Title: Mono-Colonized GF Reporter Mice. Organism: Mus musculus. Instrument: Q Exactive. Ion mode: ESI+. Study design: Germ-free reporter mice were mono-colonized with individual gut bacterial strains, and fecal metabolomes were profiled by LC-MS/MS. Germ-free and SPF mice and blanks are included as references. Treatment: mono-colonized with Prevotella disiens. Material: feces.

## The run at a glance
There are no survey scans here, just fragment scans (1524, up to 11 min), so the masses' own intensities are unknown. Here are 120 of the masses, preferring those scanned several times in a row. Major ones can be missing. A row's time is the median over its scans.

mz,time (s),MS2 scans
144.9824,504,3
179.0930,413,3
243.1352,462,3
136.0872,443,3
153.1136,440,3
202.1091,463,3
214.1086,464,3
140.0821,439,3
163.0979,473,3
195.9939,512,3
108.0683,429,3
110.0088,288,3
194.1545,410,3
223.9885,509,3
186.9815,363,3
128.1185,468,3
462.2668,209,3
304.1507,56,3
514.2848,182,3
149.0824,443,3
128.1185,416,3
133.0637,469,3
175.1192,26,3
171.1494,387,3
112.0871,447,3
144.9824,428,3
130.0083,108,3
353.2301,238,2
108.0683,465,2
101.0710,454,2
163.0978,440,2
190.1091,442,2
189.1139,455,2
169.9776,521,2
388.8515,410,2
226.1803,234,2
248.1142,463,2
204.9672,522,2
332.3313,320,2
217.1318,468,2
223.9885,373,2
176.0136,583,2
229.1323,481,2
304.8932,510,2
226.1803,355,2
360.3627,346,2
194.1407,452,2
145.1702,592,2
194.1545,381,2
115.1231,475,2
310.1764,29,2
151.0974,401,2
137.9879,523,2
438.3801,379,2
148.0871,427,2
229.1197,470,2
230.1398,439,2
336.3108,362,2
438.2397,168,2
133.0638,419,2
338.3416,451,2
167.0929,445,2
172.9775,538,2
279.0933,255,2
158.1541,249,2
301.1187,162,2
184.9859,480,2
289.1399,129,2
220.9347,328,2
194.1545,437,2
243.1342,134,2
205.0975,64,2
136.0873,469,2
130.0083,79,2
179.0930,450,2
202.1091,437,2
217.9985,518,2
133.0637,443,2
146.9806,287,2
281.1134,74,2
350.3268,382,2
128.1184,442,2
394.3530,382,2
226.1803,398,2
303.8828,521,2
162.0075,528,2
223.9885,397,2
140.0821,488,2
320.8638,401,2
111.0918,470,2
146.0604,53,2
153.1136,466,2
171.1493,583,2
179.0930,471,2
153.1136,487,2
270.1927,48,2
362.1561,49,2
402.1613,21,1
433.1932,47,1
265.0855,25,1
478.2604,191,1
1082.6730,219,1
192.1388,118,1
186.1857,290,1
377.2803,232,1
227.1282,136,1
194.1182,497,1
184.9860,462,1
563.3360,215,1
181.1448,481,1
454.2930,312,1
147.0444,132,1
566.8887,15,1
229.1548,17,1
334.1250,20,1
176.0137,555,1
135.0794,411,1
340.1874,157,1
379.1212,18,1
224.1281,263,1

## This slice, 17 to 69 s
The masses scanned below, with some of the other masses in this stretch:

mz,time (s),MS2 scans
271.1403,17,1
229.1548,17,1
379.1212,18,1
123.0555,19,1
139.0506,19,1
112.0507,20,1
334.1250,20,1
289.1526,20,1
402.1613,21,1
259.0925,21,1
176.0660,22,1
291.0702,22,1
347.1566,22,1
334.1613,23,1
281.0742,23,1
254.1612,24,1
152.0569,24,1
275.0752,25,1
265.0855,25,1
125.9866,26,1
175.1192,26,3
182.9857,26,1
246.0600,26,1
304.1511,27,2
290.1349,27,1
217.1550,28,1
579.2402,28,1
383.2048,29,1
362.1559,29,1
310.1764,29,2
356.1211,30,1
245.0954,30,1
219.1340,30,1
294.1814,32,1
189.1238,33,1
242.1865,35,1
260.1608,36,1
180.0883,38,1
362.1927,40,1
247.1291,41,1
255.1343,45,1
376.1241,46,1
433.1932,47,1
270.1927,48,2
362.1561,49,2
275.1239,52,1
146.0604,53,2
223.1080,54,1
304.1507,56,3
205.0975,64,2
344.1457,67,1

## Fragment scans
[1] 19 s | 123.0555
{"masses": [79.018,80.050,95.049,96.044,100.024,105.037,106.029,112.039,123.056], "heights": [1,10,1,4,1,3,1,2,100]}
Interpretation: [M+H]+ of C6H6N2O: Nicotinamide, NC(=O)c1cccnc1. Likely class: Pyridines and derivatives.
Candidates for C6H6N2O [M+H]+, with the chance of each:
  Nicotinamide, NC(=O)c1cccnc1 (0.92)
  none of these (0.08)
Peaks:
  79.018 = C5H3O+ (loss of CH4N2)
  80.050 = C5H6N+ (loss of HNCO)
  96.044 = C5H6NO+ (loss of HCN)
  106.029 = C6H4NO+ (loss of NH3)
  123.056 = C6H7N2O+ (precursor)

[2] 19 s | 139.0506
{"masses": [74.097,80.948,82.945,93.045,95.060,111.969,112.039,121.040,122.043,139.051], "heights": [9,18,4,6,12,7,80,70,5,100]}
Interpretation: Ion C6H7N2O2+, likely [M+H]+ of C6H6N2O2; structure open.
Candidates for C6H6N2O2 [M+H]+, with the chance of each:
  2-aminonicotinic acid, Nc1ncccc1C(=O)O (0.09)
  Urocanic acid, O=C(O)C=Cc1cnc[nH]1 (0.08)
  none of these (0.83)
Peaks:
  93.045 = C5H5N2+ (loss of CH2O2)
  95.060 = C5H7N2+ (loss of CO2)
  112.039 = C5H6NO2+ (loss of HCN)
  121.040 = C6H5N2O+ (loss of H2O)
  139.051 = C6H7N2O2+ (precursor)

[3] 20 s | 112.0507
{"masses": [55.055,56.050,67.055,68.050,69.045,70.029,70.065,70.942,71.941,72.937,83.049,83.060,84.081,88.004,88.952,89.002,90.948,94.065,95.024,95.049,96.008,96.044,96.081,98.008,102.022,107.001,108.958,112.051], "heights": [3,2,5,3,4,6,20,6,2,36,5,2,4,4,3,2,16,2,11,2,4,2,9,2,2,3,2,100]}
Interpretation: Ion C4H6N3O+, likely [M+H]+ of C4H5N3O; structure open.

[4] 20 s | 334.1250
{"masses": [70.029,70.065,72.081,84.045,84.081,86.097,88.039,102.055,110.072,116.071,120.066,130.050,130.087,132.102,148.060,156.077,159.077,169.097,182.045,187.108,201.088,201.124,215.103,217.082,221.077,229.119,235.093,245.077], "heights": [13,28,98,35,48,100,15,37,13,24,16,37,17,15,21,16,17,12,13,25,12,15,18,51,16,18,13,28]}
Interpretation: Tentatively Asp-Ala-Glu, CC(NC(=O)C(N)CC(=O)O)C(=O)NC(CCC(=O)O)C(=O)O or a related isomer (C12H19N3O8, [M+H]+).
Peaks:
  70.029 = C3H4NO+
  70.065 = C4H8N+
  72.081 = C4H10N+
  84.045 = C4H6NO+
  84.081 = C5H10N+
  86.097 = C5H12N+
  88.039 = C3H6NO2+
  102.055 = C4H8NO2+
  110.072 = C5H8N3+
  116.071 = C5H10NO2+
  120.066 = C4H10NO3+
  130.050 = C5H8NO3+
  130.087 = C6H12NO2+
  132.102 = C6H14NO2+
  148.060 = C5H10NO4+
  156.077 = C6H10N3O2+
  159.077 = C6H11N2O3+
  169.097 = C8H13N2O2+
  182.045 = C8H8NO4+
  187.108 = C8H15N2O3+
  201.088 = C8H13N2O4+
  201.124 = C9H17N2O3+
  215.103 = C9H15N2O4+
  217.082 = C8H13N2O5+
  221.077 = C7H13N2O6+
  229.119 = C10H17N2O4+
  235.093 = C8H15N2O6+ (loss of C4H5NO2)
  245.077 = C9H13N2O6+ (loss of C3H7NO2)

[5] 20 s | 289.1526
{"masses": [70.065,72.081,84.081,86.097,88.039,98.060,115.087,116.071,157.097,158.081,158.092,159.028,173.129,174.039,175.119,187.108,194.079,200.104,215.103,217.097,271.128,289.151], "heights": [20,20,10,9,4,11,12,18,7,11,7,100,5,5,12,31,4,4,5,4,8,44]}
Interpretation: Fragments with one fitting formula: 173.129 C8H17N2O2+, 158.081 C7H12NO3+, 157.097 C7H13N2O2+, 116.071 C5H10NO2+, 115.087 C5H11N2O+, 98.060 C5H8NO+, 86.097 C5H12N+, 84.081 C5H10N+, 72.081 C4H10N+, 70.065 C4H8N+. Often a marker: 70.065 (proline immonium); isomers are possible. Formula: undetermined. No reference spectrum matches.

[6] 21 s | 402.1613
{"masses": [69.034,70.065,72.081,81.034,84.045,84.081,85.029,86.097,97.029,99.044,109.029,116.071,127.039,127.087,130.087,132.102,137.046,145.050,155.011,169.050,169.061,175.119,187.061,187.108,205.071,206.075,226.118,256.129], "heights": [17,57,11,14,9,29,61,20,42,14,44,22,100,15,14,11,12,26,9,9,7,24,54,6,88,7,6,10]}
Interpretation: Ion formula C14H28NO12+; adduct and structure open.
Peaks:
  69.034 = C4H5O+
  81.034 = C5H5O+
  85.029 = C4H5O2+
  97.029 = C5H5O2+
  99.044 = C5H7O2+
  109.029 = C6H5O2+
  127.039 = C6H7O3+
  145.050 = C6H9O4+
  169.050 = C8H9O4+
  187.061 = C8H11O5+
  205.071 = C8H13O6+

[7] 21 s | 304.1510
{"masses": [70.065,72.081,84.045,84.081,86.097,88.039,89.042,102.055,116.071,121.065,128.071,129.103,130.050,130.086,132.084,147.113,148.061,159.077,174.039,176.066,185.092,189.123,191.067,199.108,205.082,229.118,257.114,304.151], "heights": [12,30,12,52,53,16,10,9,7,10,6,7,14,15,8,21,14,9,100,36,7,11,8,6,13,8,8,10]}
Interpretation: Ion C12H22N3O6+, likely [M+H]+ of C12H21N3O6; structure open.
Peaks:
  70.065 = C4H8N+
  72.081 = C4H10N+
  84.045 = C4H6NO+
  84.081 = C5H10N+
  86.097 = C5H12N+
  88.039 = C3H6NO2+
  102.055 = C4H8NO2+
  116.071 = C5H10NO2+
  121.065 = C8H9O+
  128.071 = C6H10NO2+
  129.103 = C6H13N2O+
  130.050 = C5H8NO3+
  130.086 = C6H12NO2+
  147.113 = C6H15N2O2+
  148.061 = C5H10NO4+
  159.077 = C6H11N2O3+
  176.066 = C5H10N3O4+
  185.092 = C8H13N2O3+
  189.123 = C8H17N2O3+
  191.067 = C6H11N2O5+
  199.108 = C9H15N2O3+
  205.082 = C7H13N2O5+ (loss of C5H9NO)
  229.118 = C10H17N2O4+ (loss of C2H5NO2)
  257.114 = C11H17N2O5+ (loss of CH5NO)
  304.151 = C12H22N3O6+ (precursor)

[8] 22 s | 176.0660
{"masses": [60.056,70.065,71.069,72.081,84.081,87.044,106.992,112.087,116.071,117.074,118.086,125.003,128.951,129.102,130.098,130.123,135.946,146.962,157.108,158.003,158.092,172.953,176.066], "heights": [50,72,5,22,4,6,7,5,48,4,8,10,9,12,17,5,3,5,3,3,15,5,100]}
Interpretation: Formula: undetermined. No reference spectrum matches.

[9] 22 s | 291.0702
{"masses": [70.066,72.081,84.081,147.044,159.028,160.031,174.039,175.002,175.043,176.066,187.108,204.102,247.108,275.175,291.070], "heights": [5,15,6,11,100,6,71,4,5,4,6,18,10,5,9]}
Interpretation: Tentatively Inosine, O=c1nc[nH]c2c1ncn2C1OC(CO)C(O)C1O or a related isomer (C10H12N4O5, [M+Na]+).
Candidates for C10H12N4O5 [M+Na]+, with the chance of each:
  Inosine, O=c1nc[nH]c2c1ncn2C1OC(CO)C(O)C1O (0.35)
  none of these (0.65)
Peaks:
  70.066 = C4H8N+
  72.081 = C4H10N+
  84.081 = C5H10N+
  159.028 = C5H4N4NaO+
  174.039 = C4H6N4O4+•
  176.066 = C5H10N3O4+
  291.070 = C10H12N4NaO5+ (precursor)

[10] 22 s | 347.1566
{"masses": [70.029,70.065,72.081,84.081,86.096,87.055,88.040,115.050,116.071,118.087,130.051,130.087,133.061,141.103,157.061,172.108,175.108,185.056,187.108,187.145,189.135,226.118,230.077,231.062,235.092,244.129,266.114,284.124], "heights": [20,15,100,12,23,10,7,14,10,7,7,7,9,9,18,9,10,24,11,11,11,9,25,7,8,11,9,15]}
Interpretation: Ion C13H23N4O7+, likely [M+H]+ of C13H22N4O7; structure open.
Candidates for C13H22N4O7 [M+H]+, with the chance of each:
  Asp-Asn-Val, CC(C)C(NC(=O)C(CC(N)=O)NC(=O)C(N)CC(=O)O)C(=O)O (0.07)
  Asn-Asp-Val, CC(C)C(NC(=O)C(CC(=O)O)NC(=O)C(N)CC(N)=O)C(=O)O (0.06)
  none of these (0.87)
Peaks:
  70.029 = C3H4NO+
  70.065 = C4H8N+
  72.081 = C4H10N+
  84.081 = C5H10N+
  86.096 = C5H12N+
  87.055 = C3H7N2O+
  88.040 = C3H6NO2+
  115.050 = C4H7N2O2+
  116.071 = C5H10NO2+
  118.087 = C5H12NO2+
  130.051 = C5H8NO3+
  130.087 = C6H12NO2+
  133.061 = C4H9N2O3+
  141.103 = C7H13N2O+
  157.061 = C6H9N2O3+
  172.108 = C7H14N3O2+
  175.108 = C7H15N2O3+
  185.056 = C7H9N2O4+
  187.108 = C8H15N2O3+
  187.145 = C9H19N2O2+
  189.135 = C7H17N4O2+
  226.118 = C10H16N3O3+
  230.077 = C8H12N3O5+
  231.062 = C8H11N2O6+
  235.092 = C8H15N2O6+
  244.129 = C10H18N3O4+
  266.114 = C12H16N3O4+
  284.124 = C12H18N3O5+ (loss of CH5NO2)

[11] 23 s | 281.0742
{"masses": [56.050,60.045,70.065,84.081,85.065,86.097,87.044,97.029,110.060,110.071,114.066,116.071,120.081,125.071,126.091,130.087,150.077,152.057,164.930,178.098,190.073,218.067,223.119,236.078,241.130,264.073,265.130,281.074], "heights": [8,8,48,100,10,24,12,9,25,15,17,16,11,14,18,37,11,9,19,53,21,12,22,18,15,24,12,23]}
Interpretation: Ion formula probably C10H14N2NaO6+. This ion alone may not settle the call.
Peaks:
  56.050 = C3H6N+
  60.045 = C2H6NO+
  70.065 = C4H8N+
  84.081 = C5H10N+
  85.065 = C5H9O+
  86.097 = C5H12N+
  87.044 = C4H7O2+
  97.029 = C5H5O2+
  110.060 = C6H8NO+
  116.071 = C5H10NO2+
  120.081 = C8H10N+
  125.071 = C6H9N2O+
  126.091 = C7H12NO+
  130.087 = C6H12NO2+
  218.067 = C8H12NO6+ (loss of C2H2NNa)
  236.078 = C9H13N2NaO4+•
  264.073 = C10H13N2NaO5+•
  281.074 = C10H14N2NaO6+ (precursor)

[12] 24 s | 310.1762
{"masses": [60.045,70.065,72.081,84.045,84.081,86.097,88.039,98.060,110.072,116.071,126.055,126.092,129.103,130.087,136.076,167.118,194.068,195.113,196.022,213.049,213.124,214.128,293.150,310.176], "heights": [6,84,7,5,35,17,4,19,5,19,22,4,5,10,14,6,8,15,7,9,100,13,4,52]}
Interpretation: [M+H]+ of C15H23N3O4; probably Pro-Pro-Pro, O=C(O)C1CCCN1C(=O)C1CCCN1C(=O)C1CCCN1 or a near isomer. Likely class: Polypeptides.
Peaks:
  60.045 = C2H6NO+
  70.065 = C4H8N+
  72.081 = C4H10N+
  84.045 = C4H6NO+
  84.081 = C5H10N+
  86.097 = C5H12N+
  88.039 = C3H6NO2+
  98.060 = C5H8NO+
  110.072 = C5H8N3+
  116.071 = C5H10NO2+
  126.055 = C6H8NO2+
  126.092 = C7H12NO+
  129.103 = C6H13N2O+
  130.087 = C6H12NO2+
  136.076 = C8H10NO+
  167.118 = C9H15N2O+
  195.113 = C10H15N2O2+
  213.124 = C10H17N2O3+ (loss of C5H7NO)
  293.150 = C15H21N2O4+ (loss of NH3)
  310.176 = C15H24N3O4+ (precursor)

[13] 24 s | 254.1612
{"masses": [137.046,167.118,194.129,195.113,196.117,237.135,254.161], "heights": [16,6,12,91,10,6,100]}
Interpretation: Tentatively Verpacamide A, NC(N)=NCCCC1NC(=O)C2CCCN2C1=O or a related isomer (C11H19N5O2, [M+H]+). Likely class: Carboxylic acids and derivatives.
Peaks:
  137.046 = C5H5N4O+
  167.118 = C9H15N2O+ (loss of C2H5N3O)
  194.129 = C10H16N3O+ (loss of CH4N2O)
  195.113 = C10H15N2O2+ (loss of CH5N3)
  237.135 = C11H17N4O2+ (loss of NH3)
  254.161 = C11H20N5O2+ (precursor)

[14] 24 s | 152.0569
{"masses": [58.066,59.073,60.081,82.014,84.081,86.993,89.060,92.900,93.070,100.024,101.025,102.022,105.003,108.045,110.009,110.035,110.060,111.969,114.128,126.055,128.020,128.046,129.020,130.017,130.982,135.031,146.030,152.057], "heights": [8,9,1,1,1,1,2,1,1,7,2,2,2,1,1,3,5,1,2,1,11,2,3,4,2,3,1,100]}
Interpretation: Ion formula C5H6N5O+; adduct and structure open.

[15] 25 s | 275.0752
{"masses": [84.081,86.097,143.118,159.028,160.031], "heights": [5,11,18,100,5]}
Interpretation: Likely Deoxyinosine, O=c1[nH]cnc2c1ncn2C1CC(O)C(CO)O1 (C10H12N4O4, [M+Na]+). Likely class: Purine nucleosides.
Candidates for C10H12N4O4 [M+Na]+, with the chance of each:
  Deoxyinosine, O=c1[nH]cnc2c1ncn2C1CC(O)C(CO)O1 (0.75)
  none of these (0.25)
Peaks:
  84.081 = C5H10N+
  159.028 = C5H4N4NaO+

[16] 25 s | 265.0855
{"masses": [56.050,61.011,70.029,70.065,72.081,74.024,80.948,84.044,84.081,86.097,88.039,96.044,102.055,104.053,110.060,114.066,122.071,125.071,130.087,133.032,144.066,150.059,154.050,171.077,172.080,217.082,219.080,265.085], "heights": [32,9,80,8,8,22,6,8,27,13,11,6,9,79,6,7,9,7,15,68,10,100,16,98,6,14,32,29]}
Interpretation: Likely CSCCC(NC(=O)CC(N)C(=O)O)C(=O)O (C9H16N2O5S, [M+H]+).
Candidates for C9H16N2O5S [M+H]+, with the chance of each:
  CSCCC(NC(=O)CC(N)C(=O)O)C(=O)O (0.79)
  none of these (0.21)
Peaks:
  56.050 = C3H6N+
  61.011 = C2H5S+
  70.029 = C3H4NO+
  70.065 = C4H8N+
  72.081 = C4H10N+
  74.024 = C2H4NO2+
  84.044 = C4H6NO+
  84.081 = C5H10N+
  86.097 = C5H12N+
  88.039 = C3H6NO2+
  96.044 = C5H6NO+
  102.055 = C4H8NO2+
  104.053 = C4H10NS+
  110.060 = C6H8NO+
  125.071 = C6H9N2O+
  130.087 = C6H12NO2+
  133.032 = C5H9O2S+ (piece *C(CCSC)C(=O)O)
  144.066 = C6H10NO3+
  150.059 = C5H12NO2S+ (piece *NC(CCSC)C(=O)O)
  154.050 = C7H8NO3+
  171.077 = C7H11N2O3+ (loss of C2H6O2S)
  217.082 = C8H13N2O5+ (loss of CH4S)
  219.080 = C8H15N2O3S+ (loss of CH2O2)
  265.085 = C9H17N2O5S+ (precursor)

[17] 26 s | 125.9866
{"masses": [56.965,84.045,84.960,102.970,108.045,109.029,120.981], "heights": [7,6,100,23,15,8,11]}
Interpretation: Likely calcium adduct ion: CaC3H4NO2+.

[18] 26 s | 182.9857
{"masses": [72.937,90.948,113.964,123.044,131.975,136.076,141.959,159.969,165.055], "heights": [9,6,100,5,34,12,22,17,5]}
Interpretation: Likely inorganic or metal-containing ion.

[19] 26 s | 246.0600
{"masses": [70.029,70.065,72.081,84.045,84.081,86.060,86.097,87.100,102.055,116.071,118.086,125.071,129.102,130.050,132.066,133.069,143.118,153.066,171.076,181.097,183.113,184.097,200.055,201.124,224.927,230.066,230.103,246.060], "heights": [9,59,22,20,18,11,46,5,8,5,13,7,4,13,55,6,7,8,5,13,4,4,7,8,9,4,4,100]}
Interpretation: Ion formula probably C9H12NO7+. This ion alone may not settle the call.
Peaks:
  70.029 = C3H4NO+
  70.065 = C4H8N+
  84.045 = C4H6NO+
  84.081 = C5H10N+
  86.060 = C4H8NO+
  102.055 = C4H8NO2+
  116.071 = C5H10NO2+
  130.050 = C5H8NO3+
  132.066 = C5H10NO3+
  246.060 = C9H12NO7+ (precursor)

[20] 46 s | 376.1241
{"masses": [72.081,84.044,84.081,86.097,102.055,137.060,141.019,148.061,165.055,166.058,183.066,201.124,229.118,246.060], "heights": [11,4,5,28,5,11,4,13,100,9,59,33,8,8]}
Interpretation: Ion formula C15H22NO10+; adduct and structure open. Likely class: Organooxygen compounds.
Peaks:
  137.060 = C8H9O2+
  141.019 = C6H5O4+
  165.055 = C9H9O3+
  183.066 = C9H11O4+

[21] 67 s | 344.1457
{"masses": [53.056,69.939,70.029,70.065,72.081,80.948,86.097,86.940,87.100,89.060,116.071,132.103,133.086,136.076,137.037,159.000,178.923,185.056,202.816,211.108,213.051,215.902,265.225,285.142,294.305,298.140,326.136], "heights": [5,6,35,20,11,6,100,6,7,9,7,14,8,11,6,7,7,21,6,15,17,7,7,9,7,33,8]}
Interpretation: Ion C14H22N3O7+, likely [M+H]+ of C14H21N3O7; structure open. Likely class: Carboxylic acids and derivatives.
Peaks:
  70.029 = C3H4NO+
  70.065 = C4H8N+
  72.081 = C4H10N+
  86.097 = C5H12N+
  89.060 = C4H9O2+
  116.071 = C5H10NO2+
  132.103 = C6H14NO2+
  133.086 = C6H13O3+
  136.076 = C8H10NO+
  185.056 = C7H9N2O4+
  211.108 = C10H15N2O3+
  213.051 = C8H9N2O5+
  298.140 = C13H20N3O5+ (loss of CH2O2)
  326.136 = C14H20N3O6+ (loss of H2O)

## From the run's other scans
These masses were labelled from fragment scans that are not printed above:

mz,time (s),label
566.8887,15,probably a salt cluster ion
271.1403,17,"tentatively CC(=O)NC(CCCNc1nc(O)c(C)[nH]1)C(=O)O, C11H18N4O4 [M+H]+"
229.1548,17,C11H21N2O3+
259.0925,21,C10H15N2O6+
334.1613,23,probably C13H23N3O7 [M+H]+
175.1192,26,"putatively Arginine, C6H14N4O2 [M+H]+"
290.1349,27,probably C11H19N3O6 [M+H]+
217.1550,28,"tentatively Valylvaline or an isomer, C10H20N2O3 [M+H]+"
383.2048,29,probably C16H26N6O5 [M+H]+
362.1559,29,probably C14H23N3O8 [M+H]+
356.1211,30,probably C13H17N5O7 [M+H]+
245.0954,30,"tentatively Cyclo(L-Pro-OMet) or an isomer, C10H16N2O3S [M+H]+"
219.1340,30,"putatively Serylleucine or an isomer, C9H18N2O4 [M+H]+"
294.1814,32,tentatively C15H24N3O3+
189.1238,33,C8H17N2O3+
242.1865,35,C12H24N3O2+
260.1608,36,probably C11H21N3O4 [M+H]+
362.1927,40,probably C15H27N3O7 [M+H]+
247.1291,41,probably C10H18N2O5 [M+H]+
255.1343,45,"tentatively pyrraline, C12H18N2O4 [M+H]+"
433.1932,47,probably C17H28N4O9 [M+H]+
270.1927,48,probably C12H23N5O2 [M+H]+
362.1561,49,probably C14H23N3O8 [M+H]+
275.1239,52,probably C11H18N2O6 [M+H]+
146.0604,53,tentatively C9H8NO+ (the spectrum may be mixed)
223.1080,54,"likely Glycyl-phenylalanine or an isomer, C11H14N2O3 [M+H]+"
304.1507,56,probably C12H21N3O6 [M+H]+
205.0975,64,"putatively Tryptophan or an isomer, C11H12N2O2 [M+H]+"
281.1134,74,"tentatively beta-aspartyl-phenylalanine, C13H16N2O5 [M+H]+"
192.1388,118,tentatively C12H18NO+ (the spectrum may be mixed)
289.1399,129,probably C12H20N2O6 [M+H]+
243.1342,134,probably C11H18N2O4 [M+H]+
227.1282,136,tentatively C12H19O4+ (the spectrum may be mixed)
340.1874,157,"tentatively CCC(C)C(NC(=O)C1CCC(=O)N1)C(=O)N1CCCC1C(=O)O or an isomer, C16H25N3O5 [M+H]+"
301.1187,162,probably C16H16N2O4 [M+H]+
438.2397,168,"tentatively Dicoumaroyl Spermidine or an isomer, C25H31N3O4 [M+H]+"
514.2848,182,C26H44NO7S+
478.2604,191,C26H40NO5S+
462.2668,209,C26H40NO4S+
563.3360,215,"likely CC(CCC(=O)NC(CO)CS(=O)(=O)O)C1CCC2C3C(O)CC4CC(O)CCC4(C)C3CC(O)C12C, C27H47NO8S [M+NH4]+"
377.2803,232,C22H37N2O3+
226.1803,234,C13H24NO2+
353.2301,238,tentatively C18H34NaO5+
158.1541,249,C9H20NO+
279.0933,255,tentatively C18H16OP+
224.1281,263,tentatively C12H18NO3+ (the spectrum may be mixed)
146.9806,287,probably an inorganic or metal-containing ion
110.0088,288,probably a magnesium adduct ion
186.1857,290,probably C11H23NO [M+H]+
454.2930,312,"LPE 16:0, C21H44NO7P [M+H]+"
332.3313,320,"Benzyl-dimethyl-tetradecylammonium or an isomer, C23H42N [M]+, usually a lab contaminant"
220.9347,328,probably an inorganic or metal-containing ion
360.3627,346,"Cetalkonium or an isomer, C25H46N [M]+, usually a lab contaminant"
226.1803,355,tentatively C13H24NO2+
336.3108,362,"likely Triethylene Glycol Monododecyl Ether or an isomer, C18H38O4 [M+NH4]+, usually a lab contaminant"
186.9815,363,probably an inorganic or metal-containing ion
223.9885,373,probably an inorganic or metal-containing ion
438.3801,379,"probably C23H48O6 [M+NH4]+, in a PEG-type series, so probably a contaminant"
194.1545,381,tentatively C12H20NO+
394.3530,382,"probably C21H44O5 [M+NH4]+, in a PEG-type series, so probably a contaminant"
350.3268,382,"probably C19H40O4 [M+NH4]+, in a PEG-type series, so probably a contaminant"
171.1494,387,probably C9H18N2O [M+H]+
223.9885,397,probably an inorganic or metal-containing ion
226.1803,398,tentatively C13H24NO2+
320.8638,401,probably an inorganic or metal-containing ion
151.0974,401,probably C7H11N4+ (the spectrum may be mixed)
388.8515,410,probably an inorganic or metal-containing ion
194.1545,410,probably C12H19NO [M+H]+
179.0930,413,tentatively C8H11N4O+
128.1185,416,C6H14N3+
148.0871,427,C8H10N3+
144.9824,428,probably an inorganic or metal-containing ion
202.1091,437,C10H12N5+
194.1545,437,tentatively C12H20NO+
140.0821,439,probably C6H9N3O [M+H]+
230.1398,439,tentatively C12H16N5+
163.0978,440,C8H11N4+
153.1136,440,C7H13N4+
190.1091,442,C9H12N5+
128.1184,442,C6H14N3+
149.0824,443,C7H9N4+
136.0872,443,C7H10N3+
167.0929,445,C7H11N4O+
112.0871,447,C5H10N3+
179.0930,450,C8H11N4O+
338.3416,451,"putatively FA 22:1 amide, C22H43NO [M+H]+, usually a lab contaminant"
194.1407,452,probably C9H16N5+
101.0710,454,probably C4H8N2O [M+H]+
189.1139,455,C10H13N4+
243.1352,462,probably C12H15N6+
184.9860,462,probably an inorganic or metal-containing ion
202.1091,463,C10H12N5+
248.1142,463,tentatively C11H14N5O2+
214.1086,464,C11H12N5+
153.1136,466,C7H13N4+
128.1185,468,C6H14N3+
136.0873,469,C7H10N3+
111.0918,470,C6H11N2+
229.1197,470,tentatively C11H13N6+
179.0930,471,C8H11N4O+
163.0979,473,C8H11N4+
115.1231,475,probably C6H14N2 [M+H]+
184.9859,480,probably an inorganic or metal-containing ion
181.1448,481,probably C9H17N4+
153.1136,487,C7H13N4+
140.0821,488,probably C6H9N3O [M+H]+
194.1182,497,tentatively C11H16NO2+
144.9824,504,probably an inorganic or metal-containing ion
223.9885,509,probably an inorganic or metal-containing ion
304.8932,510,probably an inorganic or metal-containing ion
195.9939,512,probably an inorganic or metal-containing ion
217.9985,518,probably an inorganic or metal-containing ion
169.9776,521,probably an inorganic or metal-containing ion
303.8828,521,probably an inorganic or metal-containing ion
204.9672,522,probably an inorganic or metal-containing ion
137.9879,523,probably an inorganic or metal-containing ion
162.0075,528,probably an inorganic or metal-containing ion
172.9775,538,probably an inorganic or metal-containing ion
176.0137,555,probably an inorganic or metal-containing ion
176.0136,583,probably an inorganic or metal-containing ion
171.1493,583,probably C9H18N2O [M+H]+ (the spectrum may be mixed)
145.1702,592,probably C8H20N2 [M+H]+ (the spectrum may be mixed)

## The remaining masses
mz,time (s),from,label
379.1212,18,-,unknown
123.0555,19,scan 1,"Nicotinamide, C6H6N2O [M+H]+"
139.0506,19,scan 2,probably C6H6N2O2 [M+H]+
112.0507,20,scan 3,probably C4H5N3O [M+H]+
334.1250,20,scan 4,"tentatively Asp-Ala-Glu or an isomer, C12H19N3O8 [M+H]+"
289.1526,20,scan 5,unknown
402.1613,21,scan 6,C14H28NO12+
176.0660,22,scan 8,unknown
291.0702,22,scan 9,"tentatively Inosine or an isomer, C10H12N4O5 [M+Na]+"
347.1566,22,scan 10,probably C13H22N4O7 [M+H]+
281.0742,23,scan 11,tentatively C10H14N2NaO6+
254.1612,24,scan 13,"tentatively Verpacamide A or an isomer, C11H19N5O2 [M+H]+"
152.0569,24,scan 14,probably C5H6N5O+
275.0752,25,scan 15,"likely Deoxyinosine, C10H12N4O4 [M+Na]+"
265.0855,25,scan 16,"likely CSCCC(NC(=O)CC(N)C(=O)O)C(=O)O, C9H16N2O5S [M+H]+"
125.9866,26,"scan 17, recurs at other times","probably a calcium adduct ion (perhaps background, or a peak's tail)"
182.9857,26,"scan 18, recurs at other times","probably an inorganic or metal-containing ion (perhaps background, or a peak's tail)"
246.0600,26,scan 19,tentatively C9H12NO7+
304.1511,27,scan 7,probably C12H21N3O6 [M+H]+
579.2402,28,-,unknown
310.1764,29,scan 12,"likely Pro-Pro-Pro or an isomer, C15H23N3O4 [M+H]+"
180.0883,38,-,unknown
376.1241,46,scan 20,C15H22NO10+
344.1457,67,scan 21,probably C14H21N3O7 [M+H]+
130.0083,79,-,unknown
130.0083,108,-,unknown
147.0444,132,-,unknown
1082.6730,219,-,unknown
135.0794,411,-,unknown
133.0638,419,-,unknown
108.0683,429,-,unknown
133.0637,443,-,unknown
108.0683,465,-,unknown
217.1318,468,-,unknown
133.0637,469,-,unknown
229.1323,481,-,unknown